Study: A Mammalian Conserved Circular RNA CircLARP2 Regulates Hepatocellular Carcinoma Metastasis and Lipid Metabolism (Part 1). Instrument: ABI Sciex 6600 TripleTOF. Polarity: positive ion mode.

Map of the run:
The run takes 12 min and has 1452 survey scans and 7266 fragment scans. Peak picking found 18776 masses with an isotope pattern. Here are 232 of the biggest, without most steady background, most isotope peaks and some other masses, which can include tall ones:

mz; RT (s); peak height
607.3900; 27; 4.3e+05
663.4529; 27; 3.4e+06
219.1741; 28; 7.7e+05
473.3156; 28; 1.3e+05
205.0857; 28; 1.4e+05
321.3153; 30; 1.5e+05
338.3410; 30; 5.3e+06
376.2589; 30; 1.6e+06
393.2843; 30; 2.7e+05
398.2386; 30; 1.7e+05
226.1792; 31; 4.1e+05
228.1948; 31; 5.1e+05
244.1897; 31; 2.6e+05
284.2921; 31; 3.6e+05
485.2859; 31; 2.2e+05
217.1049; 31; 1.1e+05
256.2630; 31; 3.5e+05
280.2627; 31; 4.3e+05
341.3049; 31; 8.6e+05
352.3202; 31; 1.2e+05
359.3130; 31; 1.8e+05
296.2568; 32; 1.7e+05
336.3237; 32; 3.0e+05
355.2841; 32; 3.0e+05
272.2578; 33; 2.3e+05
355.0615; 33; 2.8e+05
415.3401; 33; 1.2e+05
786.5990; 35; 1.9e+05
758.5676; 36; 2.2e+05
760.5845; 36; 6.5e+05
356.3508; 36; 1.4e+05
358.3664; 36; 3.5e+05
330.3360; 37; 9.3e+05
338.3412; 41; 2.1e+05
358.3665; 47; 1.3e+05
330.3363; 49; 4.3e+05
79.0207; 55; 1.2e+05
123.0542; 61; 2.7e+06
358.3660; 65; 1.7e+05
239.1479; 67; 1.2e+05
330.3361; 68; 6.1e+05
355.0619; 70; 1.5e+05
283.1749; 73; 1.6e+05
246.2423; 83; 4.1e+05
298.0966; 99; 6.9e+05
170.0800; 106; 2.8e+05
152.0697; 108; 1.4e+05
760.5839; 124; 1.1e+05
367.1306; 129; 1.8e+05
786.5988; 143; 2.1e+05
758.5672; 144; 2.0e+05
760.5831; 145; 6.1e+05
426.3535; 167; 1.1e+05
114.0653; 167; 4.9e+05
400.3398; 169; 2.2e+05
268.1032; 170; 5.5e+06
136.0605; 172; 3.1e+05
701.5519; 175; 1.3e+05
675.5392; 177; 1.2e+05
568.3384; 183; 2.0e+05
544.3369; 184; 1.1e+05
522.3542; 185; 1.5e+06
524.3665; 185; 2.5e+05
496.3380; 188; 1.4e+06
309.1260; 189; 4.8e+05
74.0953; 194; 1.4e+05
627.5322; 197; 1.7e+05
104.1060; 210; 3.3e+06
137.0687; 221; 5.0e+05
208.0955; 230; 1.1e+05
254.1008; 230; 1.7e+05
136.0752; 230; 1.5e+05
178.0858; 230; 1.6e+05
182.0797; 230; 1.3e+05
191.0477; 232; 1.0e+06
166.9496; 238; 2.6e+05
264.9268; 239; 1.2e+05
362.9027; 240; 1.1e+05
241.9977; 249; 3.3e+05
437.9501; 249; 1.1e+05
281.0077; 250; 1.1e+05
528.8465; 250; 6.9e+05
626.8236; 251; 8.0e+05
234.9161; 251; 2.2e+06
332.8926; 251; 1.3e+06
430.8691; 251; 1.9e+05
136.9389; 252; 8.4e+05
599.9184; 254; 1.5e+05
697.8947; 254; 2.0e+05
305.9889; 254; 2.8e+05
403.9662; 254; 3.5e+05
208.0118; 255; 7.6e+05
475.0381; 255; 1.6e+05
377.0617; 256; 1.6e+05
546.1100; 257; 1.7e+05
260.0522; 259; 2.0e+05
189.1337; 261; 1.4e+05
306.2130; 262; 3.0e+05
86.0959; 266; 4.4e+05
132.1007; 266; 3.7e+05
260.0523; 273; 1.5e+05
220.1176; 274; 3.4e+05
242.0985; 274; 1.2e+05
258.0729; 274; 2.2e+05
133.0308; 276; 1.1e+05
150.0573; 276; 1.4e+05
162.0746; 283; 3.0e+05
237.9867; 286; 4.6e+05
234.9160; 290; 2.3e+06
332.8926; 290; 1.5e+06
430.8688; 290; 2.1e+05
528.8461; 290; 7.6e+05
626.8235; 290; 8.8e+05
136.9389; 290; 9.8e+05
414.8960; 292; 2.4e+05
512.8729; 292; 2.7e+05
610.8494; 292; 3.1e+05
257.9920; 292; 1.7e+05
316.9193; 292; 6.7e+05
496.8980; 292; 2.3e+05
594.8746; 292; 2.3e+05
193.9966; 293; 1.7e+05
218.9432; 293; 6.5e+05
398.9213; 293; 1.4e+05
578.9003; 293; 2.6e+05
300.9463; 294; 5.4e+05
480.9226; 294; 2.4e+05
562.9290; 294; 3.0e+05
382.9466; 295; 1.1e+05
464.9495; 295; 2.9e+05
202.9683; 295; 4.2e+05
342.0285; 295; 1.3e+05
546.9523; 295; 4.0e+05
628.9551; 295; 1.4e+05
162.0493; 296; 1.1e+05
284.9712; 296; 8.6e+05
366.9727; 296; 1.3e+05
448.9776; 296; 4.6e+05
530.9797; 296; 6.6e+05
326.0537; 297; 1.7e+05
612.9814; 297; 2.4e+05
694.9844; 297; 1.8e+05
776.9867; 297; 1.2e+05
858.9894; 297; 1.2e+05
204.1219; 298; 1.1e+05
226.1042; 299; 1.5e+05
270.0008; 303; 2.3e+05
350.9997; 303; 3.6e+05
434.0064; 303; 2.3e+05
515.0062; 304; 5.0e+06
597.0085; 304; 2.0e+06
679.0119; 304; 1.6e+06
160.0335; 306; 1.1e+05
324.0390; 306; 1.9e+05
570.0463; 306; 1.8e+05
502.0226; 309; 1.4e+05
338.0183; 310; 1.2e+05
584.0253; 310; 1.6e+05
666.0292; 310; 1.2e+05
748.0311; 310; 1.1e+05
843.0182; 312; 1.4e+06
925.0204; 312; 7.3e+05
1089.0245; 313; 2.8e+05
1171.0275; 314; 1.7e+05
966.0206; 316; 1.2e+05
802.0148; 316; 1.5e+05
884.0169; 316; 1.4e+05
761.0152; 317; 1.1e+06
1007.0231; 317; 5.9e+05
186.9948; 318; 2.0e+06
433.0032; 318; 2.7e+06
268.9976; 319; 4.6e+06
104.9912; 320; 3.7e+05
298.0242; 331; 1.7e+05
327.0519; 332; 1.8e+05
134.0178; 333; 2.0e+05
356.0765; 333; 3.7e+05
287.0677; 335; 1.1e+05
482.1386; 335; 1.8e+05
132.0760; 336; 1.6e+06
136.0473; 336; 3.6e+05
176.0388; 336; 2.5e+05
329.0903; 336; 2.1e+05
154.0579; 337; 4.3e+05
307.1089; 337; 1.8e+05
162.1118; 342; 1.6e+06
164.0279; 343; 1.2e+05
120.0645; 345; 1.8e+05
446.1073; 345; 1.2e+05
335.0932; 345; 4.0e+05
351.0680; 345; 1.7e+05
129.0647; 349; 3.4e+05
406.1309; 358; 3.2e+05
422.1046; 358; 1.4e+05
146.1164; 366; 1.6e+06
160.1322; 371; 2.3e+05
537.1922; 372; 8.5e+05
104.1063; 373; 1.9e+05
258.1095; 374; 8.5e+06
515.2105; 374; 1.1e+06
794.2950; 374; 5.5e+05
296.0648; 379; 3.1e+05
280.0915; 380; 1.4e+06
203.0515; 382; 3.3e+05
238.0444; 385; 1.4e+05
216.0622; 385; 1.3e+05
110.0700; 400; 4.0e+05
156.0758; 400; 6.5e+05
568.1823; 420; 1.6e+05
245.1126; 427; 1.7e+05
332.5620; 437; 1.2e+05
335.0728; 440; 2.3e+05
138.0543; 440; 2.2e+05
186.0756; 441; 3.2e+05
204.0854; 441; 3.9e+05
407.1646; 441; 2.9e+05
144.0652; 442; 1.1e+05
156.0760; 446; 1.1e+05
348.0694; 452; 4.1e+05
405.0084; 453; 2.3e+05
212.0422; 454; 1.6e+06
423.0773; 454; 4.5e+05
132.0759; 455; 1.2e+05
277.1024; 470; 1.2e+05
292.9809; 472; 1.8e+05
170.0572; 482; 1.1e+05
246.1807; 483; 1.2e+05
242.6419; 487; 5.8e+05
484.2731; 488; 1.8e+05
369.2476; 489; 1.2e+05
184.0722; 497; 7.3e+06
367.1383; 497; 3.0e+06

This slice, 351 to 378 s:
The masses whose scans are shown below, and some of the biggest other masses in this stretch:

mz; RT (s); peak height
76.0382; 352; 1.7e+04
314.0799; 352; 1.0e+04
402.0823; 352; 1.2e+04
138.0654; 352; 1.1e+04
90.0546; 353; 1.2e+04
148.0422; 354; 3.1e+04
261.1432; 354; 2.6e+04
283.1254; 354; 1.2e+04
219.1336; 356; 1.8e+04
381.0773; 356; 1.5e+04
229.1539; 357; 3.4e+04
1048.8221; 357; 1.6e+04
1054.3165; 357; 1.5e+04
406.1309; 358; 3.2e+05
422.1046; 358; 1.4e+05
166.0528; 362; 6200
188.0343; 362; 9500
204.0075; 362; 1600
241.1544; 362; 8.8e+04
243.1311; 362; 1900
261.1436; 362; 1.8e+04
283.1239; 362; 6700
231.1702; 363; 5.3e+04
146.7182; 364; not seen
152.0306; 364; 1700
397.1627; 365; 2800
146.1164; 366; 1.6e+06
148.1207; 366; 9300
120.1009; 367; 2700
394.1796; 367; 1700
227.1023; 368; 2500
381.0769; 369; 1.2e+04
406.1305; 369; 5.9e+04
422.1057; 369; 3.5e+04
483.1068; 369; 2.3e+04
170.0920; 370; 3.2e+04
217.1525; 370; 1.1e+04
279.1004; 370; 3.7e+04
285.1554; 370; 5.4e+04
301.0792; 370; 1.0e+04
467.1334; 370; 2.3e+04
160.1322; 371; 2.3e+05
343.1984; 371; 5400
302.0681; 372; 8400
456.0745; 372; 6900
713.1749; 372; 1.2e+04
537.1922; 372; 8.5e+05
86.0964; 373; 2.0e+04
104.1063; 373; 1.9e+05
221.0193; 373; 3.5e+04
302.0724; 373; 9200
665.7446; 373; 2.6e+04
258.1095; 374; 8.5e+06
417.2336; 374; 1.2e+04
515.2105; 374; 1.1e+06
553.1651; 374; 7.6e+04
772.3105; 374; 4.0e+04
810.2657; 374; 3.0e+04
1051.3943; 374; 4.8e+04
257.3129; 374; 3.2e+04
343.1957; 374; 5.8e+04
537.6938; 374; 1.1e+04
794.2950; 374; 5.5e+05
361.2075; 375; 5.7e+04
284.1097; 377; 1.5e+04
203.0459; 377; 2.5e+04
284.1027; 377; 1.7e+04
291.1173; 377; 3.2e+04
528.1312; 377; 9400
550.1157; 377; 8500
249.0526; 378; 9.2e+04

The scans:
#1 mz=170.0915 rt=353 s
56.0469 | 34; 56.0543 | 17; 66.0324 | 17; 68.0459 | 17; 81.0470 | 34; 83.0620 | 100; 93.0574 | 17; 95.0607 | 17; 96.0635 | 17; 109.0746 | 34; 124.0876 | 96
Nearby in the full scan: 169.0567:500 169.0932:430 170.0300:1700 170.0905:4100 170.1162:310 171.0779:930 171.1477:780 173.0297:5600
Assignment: Ion formula C7H12N3O2+; adduct and structure open. A better scan would help confirm this.

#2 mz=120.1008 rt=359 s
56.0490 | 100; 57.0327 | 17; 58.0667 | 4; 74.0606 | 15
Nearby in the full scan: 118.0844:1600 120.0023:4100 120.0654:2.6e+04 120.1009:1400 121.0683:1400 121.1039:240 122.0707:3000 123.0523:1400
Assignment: C5H14NO2+; most likely C5H13NO2 as [M+H]+. No structure assigned. A better scan would help confirm this. The spectrum may be mixed.
Annotated peaks:
  74.0606 C3H8NO+ (C2H6O lost)
  57.0327 C3H5O+
  56.0490 C3H6N+
Ranked candidates for C5H13NO2 [M+H]+:
  0.28 2-(ethylamino)propane-1,1-diol, CCNC(C)C(O)O
  0.72 none of these

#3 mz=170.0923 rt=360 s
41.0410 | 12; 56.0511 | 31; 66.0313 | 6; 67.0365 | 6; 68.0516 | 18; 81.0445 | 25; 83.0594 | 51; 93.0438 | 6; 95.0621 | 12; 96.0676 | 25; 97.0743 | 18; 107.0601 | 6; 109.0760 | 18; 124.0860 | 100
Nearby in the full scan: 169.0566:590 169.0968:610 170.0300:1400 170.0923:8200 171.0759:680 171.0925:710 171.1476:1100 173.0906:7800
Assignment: [M+H]+ of C7H11N3O2, probably 1-Methyl-L-histidine, Cn1cnc(CC(N)C(=O)O)c1. Class: Carboxylic acids and derivatives.
Annotated peaks:
  124.0860 C6H10N3+ (CH2O2 lost)
  109.0760 C6H9N2+ (CH3NO2 lost)
  107.0601 C6H7N2+ (CH5NO2 lost)
  93.0438 C5H5N2+ (C2H7NO2 lost)
  83.0594 C4H7N2+ from *c1cn(C)cn1
  81.0445 C4H5N2+ from *c1cn(C)cn1
Ranked candidates for C7H11N3O2 [M+H]+:
  0.87 1-Methyl-L-histidine, Cn1cnc(CC(N)C(=O)O)c1
  0.13 none of these

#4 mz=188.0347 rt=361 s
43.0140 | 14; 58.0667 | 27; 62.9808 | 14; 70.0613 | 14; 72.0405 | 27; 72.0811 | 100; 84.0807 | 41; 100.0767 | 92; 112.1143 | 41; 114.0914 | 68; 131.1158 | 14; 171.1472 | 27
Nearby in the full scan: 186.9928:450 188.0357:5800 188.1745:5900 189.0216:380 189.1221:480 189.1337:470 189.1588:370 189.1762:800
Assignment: Ion formula C5H11NNaO3S+; adduct and structure open. This ion alone may not settle the call. The spectrum may be mixed.

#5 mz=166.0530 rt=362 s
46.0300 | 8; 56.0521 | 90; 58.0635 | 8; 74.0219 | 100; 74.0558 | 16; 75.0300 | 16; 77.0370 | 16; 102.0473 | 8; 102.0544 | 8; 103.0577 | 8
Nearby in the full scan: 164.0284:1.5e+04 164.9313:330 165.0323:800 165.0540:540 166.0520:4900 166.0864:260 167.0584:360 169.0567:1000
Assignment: Elutes with scan 4, and together they fit one molecule, C5H11NO3S, as [M+Na]+ there and [M+H]+ here. That would make the ion C5H12NO3S+.

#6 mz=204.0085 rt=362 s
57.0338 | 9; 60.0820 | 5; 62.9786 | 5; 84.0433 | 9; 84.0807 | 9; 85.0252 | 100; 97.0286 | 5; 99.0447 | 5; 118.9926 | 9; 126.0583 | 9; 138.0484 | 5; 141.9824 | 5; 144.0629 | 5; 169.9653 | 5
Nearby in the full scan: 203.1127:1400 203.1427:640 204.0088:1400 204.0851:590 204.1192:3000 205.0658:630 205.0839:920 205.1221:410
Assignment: Elutes with scan 4, and together they fit one molecule, C5H11NO3S, as [M+Na]+ there and [M+K]+ here. The ion is then C5H11KNO3S+.

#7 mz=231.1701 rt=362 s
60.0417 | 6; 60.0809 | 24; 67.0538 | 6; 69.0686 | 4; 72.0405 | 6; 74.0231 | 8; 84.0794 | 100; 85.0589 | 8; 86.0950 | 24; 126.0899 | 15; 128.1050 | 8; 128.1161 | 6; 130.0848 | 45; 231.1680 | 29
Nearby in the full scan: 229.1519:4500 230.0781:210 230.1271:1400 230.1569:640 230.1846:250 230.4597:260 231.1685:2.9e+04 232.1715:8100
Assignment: [M]+ of C11H23N2O3, probably (5-acetamido-5-carboxypentyl)-trimethylazanium, CC(=O)NC(CCCC[N+](C)(C)C)C(=O)O. Class: Carboxylic acids and derivatives.
Annotated peaks:
  231.1680 C11H23N2O3+ (precursor)
  130.0848 C6H12NO2+
  126.0899 C7H12NO+
  86.0950 C5H12N+
  84.0794 C5H10N+
  74.0231 C2H4NO2+
  67.0538 C5H7+
  60.0809 C3H10N+ protonated trimethylamine
Ranked candidates for C11H23N2O3 [M]+:
  0.73 (5-acetamido-5-carboxypentyl)-trimethylazanium, CC(=O)NC(CCCC[N+](C)(C)C)C(=O)O
  0.27 none of these

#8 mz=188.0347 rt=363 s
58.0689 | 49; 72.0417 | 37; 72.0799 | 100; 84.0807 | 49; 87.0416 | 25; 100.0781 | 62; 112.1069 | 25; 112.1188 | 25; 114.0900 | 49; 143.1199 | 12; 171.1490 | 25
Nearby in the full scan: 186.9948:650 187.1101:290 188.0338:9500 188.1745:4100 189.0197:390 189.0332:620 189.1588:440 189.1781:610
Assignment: Ion formula C5H11NNaO3S+; adduct and structure open. This ion alone may not settle the call. Some main peaks are unassigned, so the spectrum may be mixed.

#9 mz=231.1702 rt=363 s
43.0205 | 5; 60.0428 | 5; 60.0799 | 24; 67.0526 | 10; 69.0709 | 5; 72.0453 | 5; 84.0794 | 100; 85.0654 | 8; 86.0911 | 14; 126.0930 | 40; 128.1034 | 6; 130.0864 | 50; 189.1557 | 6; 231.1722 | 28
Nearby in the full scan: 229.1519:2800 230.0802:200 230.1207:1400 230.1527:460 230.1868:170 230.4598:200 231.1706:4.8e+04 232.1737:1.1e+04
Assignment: [M]+ of C11H23N2O3, probably (5-acetamido-5-carboxypentyl)-trimethylazanium, CC(=O)NC(CCCC[N+](C)(C)C)C(=O)O. Class: Carboxylic acids and derivatives.
Annotated peaks:
  231.1722 C11H23N2O3+ (precursor)
  130.0864 C6H12NO2+
  85.0654 C5H9O+
  84.0794 C5H10N+
  72.0453 C3H6NO+
  69.0709 C5H9+
  67.0526 C5H7+
  60.0799 C3H10N+ protonated trimethylamine
  60.0428 C2H6NO+
Ranked candidates for C11H23N2O3 [M]+:
  0.74 (5-acetamido-5-carboxypentyl)-trimethylazanium, CC(=O)NC(CCCC[N+](C)(C)C)C(=O)O
  0.26 none of these

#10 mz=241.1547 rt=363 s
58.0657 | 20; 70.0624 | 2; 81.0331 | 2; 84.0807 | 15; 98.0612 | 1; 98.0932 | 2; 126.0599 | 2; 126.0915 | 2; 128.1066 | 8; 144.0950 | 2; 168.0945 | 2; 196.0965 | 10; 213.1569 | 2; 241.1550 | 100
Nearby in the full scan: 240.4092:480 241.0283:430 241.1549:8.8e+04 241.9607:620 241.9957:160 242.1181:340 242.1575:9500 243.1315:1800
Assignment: Ion formula C12H21N2O3+; adduct and structure open. Class: Carboxylic acids and derivatives.
Annotated peaks:
  241.1550 C12H21N2O3+ (precursor)
  196.0965 C10H14NO3+ (C2H7N lost)
  128.1066 C7H14NO+
  126.0915 C7H12NO+
  98.0612 C5H8NO+
  84.0807 C5H10N+
  81.0331 C5H5O+
  58.0657 C3H8N+

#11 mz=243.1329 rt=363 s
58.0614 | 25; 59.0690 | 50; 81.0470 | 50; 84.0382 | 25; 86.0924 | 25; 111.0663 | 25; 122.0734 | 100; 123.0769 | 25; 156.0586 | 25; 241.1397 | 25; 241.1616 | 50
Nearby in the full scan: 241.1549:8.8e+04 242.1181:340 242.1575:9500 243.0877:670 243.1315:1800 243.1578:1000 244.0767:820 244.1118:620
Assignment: Best ion formula, uncertain: C11H19N2O4+. This ion alone may not settle the call. Some main peaks are unassigned, so the spectrum may be mixed. The spectrum may be mixed.

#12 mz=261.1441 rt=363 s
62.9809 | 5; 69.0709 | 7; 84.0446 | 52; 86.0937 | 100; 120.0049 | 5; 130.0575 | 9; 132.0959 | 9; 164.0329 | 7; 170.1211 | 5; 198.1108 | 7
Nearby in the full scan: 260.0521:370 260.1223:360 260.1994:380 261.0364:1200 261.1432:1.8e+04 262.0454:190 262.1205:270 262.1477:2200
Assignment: Ion formula C11H21N2O5+; adduct and structure open. A better scan would help confirm this. Some main peaks are unassigned, so the spectrum may be mixed.

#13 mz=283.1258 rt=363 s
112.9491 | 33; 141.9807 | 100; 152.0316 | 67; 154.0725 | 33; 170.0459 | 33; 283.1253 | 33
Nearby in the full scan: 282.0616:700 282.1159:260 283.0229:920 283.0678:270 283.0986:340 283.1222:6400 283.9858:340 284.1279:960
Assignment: Ion formula C11H20N2NaO5+; adduct and structure open. This ion alone may not settle the call.

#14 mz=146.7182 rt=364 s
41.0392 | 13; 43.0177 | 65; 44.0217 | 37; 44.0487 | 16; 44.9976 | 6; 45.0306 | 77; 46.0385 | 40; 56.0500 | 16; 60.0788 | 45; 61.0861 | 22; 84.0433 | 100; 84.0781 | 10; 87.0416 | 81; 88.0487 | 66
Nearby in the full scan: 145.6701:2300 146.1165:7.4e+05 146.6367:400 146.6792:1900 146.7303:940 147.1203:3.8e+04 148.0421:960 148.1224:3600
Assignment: Not annotated.

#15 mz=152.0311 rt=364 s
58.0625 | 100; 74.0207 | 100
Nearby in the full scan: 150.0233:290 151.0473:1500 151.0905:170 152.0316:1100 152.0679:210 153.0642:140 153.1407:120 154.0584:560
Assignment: Best ion formula, uncertain: C5H7NNaO3+. This ion alone may not settle the call.

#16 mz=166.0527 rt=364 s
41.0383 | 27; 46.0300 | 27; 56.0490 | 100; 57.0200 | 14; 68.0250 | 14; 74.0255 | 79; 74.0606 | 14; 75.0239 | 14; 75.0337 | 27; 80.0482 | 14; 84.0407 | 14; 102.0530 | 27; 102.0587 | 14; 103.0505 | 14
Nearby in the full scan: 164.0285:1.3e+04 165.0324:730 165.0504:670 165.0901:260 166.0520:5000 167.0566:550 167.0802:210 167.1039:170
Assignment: Appears at about the same time as scan 4, and the two masses fit one molecule, C5H11NO3S, as [M+Na]+ there and [M+H]+ here. [M+H]+ of C5H11NO3S, probably Methionine sulfoxide, C[S+]([O-])CCC(N)C(=O)O. Class: Carboxylic acids and derivatives. A better scan would help confirm this.
Annotated peaks:
  80.0482 C5H6N+
  74.0606 C3H8NO+ (C2H4O2S lost)
  56.0490 C3H6N+
  46.0300 CH4NO+
  41.0383 C3H5+
Ranked candidates for C5H11NO3S [M+H]+:
  0.81 Methionine sulfoxide, C[S+]([O-])CCC(N)C(=O)O
  0.19 none of these

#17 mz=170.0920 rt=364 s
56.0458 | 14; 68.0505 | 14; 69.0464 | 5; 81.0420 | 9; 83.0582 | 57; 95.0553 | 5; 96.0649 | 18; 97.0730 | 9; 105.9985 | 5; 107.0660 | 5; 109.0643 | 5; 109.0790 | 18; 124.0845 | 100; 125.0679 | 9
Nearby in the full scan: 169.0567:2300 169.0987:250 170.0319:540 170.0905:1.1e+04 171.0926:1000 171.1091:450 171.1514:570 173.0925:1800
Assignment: Ion formula C7H12N3O2+; adduct and structure open. A better scan would help confirm this.

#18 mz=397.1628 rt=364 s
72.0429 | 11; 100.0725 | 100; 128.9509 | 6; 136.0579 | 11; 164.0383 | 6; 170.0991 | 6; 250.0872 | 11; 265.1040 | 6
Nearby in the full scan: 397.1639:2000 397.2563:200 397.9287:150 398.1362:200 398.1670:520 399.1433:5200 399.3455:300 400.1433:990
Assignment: Ion formula C16H25N6O4S+; adduct and structure open.

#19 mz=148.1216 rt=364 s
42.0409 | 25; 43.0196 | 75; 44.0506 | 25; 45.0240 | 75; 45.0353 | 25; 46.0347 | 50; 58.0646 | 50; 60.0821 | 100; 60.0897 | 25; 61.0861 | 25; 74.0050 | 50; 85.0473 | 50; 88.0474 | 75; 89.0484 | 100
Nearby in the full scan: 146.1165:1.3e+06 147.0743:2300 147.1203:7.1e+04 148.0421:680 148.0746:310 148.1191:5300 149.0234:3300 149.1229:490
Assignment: Precursor loses C3H9N to 89.0484. The spectrum may be mixed.

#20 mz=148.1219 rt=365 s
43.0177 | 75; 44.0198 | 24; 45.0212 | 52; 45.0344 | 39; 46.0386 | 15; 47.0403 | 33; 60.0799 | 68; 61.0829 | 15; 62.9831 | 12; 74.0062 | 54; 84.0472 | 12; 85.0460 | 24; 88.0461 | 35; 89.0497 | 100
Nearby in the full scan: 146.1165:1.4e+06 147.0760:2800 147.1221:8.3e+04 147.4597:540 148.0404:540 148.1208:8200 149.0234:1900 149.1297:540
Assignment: Precursor loses C3H9N to 89.0497. The spectrum may be mixed.

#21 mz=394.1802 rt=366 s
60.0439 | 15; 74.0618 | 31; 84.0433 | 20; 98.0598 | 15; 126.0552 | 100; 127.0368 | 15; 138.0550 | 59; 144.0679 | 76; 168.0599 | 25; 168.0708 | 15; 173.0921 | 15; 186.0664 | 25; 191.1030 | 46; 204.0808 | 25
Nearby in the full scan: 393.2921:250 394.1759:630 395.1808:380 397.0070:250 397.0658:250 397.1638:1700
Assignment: Best ion formula, uncertain: C15H28N3O9+. A better scan would help confirm this.
Annotated peaks:
  191.1030 C7H15N2O4+
  186.0664 C10H8N3O+
  173.0921 C7H13N2O3+
  168.0599 C3H10N3O5+
  138.0550 C7H8NO2+
  126.0552 C6H8NO2+
  98.0598 C5H8NO+
  84.0433 C4H6NO+
  60.0439 C2H6NO+
Ranked candidates for C15H27N3O9 [M+H]+:
  0.04 COC(=O)CNC(=O)C(N)C(C)OC1OC(CO)C(O)C(O)C1NC(C)=O (in silico)
  0.03 CCOCC(=O)NCNC(=O)COC1OC(CO)C(O)C(O)C1NC(C)=O
  0.03 CC(=O)NC1C(OC(C)C(NC(=O)C(C)N)C(=O)O)OC(CO)C(O)C1O (in silico)
  0.90 none of these

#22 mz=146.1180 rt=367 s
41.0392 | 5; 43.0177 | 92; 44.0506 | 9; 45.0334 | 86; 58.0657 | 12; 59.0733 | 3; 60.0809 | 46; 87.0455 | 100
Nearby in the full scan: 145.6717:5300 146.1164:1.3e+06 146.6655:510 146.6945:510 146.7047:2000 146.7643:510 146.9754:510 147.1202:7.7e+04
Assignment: Level 2: Deoxycarnitine | C7H16NO2 | [M]+ | C[N+](C)(C)CCCC(=O)O. Class: Lipids and lipid-like molecules / Fatty Acyls.
Annotated peaks:
  87.0455 C4H7O2+ from *CCCC(=O)O
  60.0809 C3H10N+ protonated trimethylamine
  58.0657 C3H8N+ dimethyliminium
  45.0334 C2H5O+
  44.0506 C2H6N+
  43.0177 C2H3O+
  41.0392 C3H5+

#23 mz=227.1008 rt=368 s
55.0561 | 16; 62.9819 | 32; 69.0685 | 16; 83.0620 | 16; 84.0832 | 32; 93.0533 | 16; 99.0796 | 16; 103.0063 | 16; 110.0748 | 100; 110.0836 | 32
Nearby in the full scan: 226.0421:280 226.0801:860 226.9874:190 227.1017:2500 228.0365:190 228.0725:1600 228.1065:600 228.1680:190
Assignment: By mass alone: 93.0533 C3H9O3+, 69.0685 C5H9+.

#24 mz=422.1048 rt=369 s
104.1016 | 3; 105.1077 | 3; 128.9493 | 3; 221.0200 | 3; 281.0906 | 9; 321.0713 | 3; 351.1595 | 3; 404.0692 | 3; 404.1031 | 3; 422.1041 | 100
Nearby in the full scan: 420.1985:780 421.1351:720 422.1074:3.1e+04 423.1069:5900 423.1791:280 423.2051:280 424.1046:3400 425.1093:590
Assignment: Best ion formula, uncertain: C14H25KNO11+. This ion alone may not settle the call.

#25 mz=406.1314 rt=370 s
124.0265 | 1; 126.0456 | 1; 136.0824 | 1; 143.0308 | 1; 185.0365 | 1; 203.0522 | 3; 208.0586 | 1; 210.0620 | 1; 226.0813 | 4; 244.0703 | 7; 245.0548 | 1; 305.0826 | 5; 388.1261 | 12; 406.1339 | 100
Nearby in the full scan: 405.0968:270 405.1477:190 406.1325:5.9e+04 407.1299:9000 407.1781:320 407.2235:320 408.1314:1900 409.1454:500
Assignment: Ion formula C14H25NNaO11+; adduct and structure open. A better scan would help confirm this.
Annotated peaks:
  406.1339 C14H25NNaO11+ (precursor)
  305.0826 C10H18NaO9+
  210.0620 C6H12NO7+
  203.0522 C6H12NaO6+
  143.0308 C4H8NaO4+

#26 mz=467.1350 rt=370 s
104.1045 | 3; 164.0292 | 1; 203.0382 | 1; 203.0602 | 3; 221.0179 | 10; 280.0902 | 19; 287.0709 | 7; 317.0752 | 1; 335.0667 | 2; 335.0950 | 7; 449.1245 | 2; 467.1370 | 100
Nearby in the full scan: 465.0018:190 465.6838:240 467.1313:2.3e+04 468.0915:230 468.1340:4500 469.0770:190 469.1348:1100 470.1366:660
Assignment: Precursor loses H2O to 449.1245, C5H8O4 to 335.0950, C6H12O6 to 287.0709. Ranked ion formulas (unconfirmed): C26H19N4O5+ 0.11.

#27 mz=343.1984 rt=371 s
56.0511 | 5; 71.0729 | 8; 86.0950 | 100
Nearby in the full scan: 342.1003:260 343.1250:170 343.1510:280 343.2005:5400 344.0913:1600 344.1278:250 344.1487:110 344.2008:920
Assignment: By mass alone: 86.0950 C5H12N+. Possible markers: 86.0950 (leucine or isoleucine immonium). Ranked ion formulas (unconfirmed): C20H27N2O3+ 0.08.

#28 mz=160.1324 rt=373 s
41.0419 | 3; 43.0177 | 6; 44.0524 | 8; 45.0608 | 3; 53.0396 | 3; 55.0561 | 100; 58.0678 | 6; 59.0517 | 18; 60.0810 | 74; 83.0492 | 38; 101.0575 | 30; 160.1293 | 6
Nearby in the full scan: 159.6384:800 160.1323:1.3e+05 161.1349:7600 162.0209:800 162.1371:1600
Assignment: Putatively 5-Aminovaleric acid betaine (C8H18NO2, [M]+): C[N+](C)(C)CCCCC(=O)O Stereochemistry is not determined. Compound class: Lipids and lipid-like molecules / Fatty Acyls.
Annotated peaks:
  83.0492 C5H7O+
  60.0810 C3H10N+ protonated trimethylamine
  53.0396 C4H5+
  43.0177 C2H3O+

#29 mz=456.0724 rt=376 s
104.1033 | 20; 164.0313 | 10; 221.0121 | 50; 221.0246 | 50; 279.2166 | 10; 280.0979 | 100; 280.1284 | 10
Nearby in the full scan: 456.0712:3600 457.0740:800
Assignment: Ranked ion formulas (unconfirmed): C20H19NNaO8S+ 0.28.

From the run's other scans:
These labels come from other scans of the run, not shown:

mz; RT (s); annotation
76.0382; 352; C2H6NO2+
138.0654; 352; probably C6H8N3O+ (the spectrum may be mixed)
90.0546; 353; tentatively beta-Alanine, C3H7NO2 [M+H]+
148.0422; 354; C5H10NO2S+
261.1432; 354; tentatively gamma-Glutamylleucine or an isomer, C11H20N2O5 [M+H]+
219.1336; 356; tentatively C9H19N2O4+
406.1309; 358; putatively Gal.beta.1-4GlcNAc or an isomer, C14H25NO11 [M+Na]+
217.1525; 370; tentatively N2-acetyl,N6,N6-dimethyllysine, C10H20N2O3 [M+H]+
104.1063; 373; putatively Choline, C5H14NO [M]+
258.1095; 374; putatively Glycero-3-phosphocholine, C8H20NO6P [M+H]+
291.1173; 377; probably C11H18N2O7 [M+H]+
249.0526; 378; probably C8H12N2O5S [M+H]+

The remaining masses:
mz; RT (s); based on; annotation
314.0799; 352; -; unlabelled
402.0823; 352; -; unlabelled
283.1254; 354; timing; probably [M+Na]+ of the molecule that gives 261.1432 (tentatively gamma-Glutamylleucine or an isomer)
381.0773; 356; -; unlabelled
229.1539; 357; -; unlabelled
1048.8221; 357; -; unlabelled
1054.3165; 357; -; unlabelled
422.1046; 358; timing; probably [M+K]+ of the molecule that gives 406.1309 (putatively Gal.beta.1-4GlcNAc or an isomer)
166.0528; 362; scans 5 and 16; likely Methionine sulfoxide, C5H11NO3S [M+H]+
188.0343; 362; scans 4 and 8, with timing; probably [M+Na]+ of the molecule that gives 166.0528 (likely Methionine sulfoxide)
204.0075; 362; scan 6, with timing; probably [M+K]+ of the molecule that gives 166.0528 (likely Methionine sulfoxide)
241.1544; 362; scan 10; C12H21N2O3+
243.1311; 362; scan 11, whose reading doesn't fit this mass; unlabelled
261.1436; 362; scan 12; probably C11H21N2O5+ (the spectrum may be mixed)
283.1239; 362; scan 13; probably C11H20N2NaO5+
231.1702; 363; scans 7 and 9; likely (5-acetamido-5-carboxypentyl)-trimethylazanium, C11H23N2O3 [M]+
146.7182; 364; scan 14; unlabelled
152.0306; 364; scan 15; tentatively C5H7NNaO3+
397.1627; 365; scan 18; probably C16H25N6O4S+
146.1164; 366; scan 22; putatively Deoxycarnitine, C7H16NO2 [M]+
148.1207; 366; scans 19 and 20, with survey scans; probably an isotope peak of 146.1164
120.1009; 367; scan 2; probably C5H13NO2 [M+H]+ (the spectrum may be mixed)
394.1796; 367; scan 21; tentatively C15H28N3O9+
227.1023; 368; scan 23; unlabelled
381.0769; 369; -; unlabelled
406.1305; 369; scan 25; probably C14H25NNaO11+
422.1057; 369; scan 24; tentatively C14H25KNO11+
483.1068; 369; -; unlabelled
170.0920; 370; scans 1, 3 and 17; likely 1-Methyl-L-histidine, C7H11N3O2 [M+H]+
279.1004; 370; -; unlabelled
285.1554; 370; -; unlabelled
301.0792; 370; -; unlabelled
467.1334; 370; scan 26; unlabelled
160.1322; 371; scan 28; putatively 5-Aminovaleric acid betaine, C8H18NO2 [M]+
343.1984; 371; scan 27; unlabelled
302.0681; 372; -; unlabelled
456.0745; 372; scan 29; unlabelled
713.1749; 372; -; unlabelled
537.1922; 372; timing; probably [2M+Na]+ of the molecule that gives 258.1095 (putatively Glycero-3-phosphocholine)
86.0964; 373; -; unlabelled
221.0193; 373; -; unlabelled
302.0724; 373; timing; probably [M+2Na-H]+ of the molecule that gives 258.1095 (putatively Glycero-3-phosphocholine)
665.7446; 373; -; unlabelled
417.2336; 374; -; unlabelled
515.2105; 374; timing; probably [2M+H]+ of the molecule that gives 258.1095 (putatively Glycero-3-phosphocholine)
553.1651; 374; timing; probably [2M+K]+ of the molecule that gives 258.1095 (putatively Glycero-3-phosphocholine)
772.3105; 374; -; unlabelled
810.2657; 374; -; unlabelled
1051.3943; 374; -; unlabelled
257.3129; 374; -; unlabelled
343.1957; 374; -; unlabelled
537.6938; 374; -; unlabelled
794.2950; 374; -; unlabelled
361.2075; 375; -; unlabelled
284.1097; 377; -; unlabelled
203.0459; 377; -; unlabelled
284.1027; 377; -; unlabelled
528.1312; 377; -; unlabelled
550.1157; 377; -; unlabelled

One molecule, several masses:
- At 354 s, 2 masses probably come from one molecule, tentatively gamma-Glutamylleucine or an isomer (C11H20N2O5): 261.1432 [M+H]+ and 283.1254 [M+Na]+.
- At 358 s, 2 masses probably come from one molecule, putatively Gal.beta.1-4GlcNAc or an isomer (C14H25NO11): 406.1309 [M+Na]+ and 422.1046 [M+K]+.
- At 362 s, 3 masses probably come from one molecule, likely Methionine sulfoxide (C5H11NO3S): 166.0528 [M+H]+, 188.0343 [M+Na]+ and 204.0075 [M+K]+.
- At 374 s, 5 masses probably come from one molecule, putatively Glycero-3-phosphocholine (C8H20NO6P): 258.1095 [M+H]+, 302.0724 [M+2Na-H]+, 515.2105 [2M+H]+, 537.1922 [2M+Na]+ and 553.1651 [2M+K]+.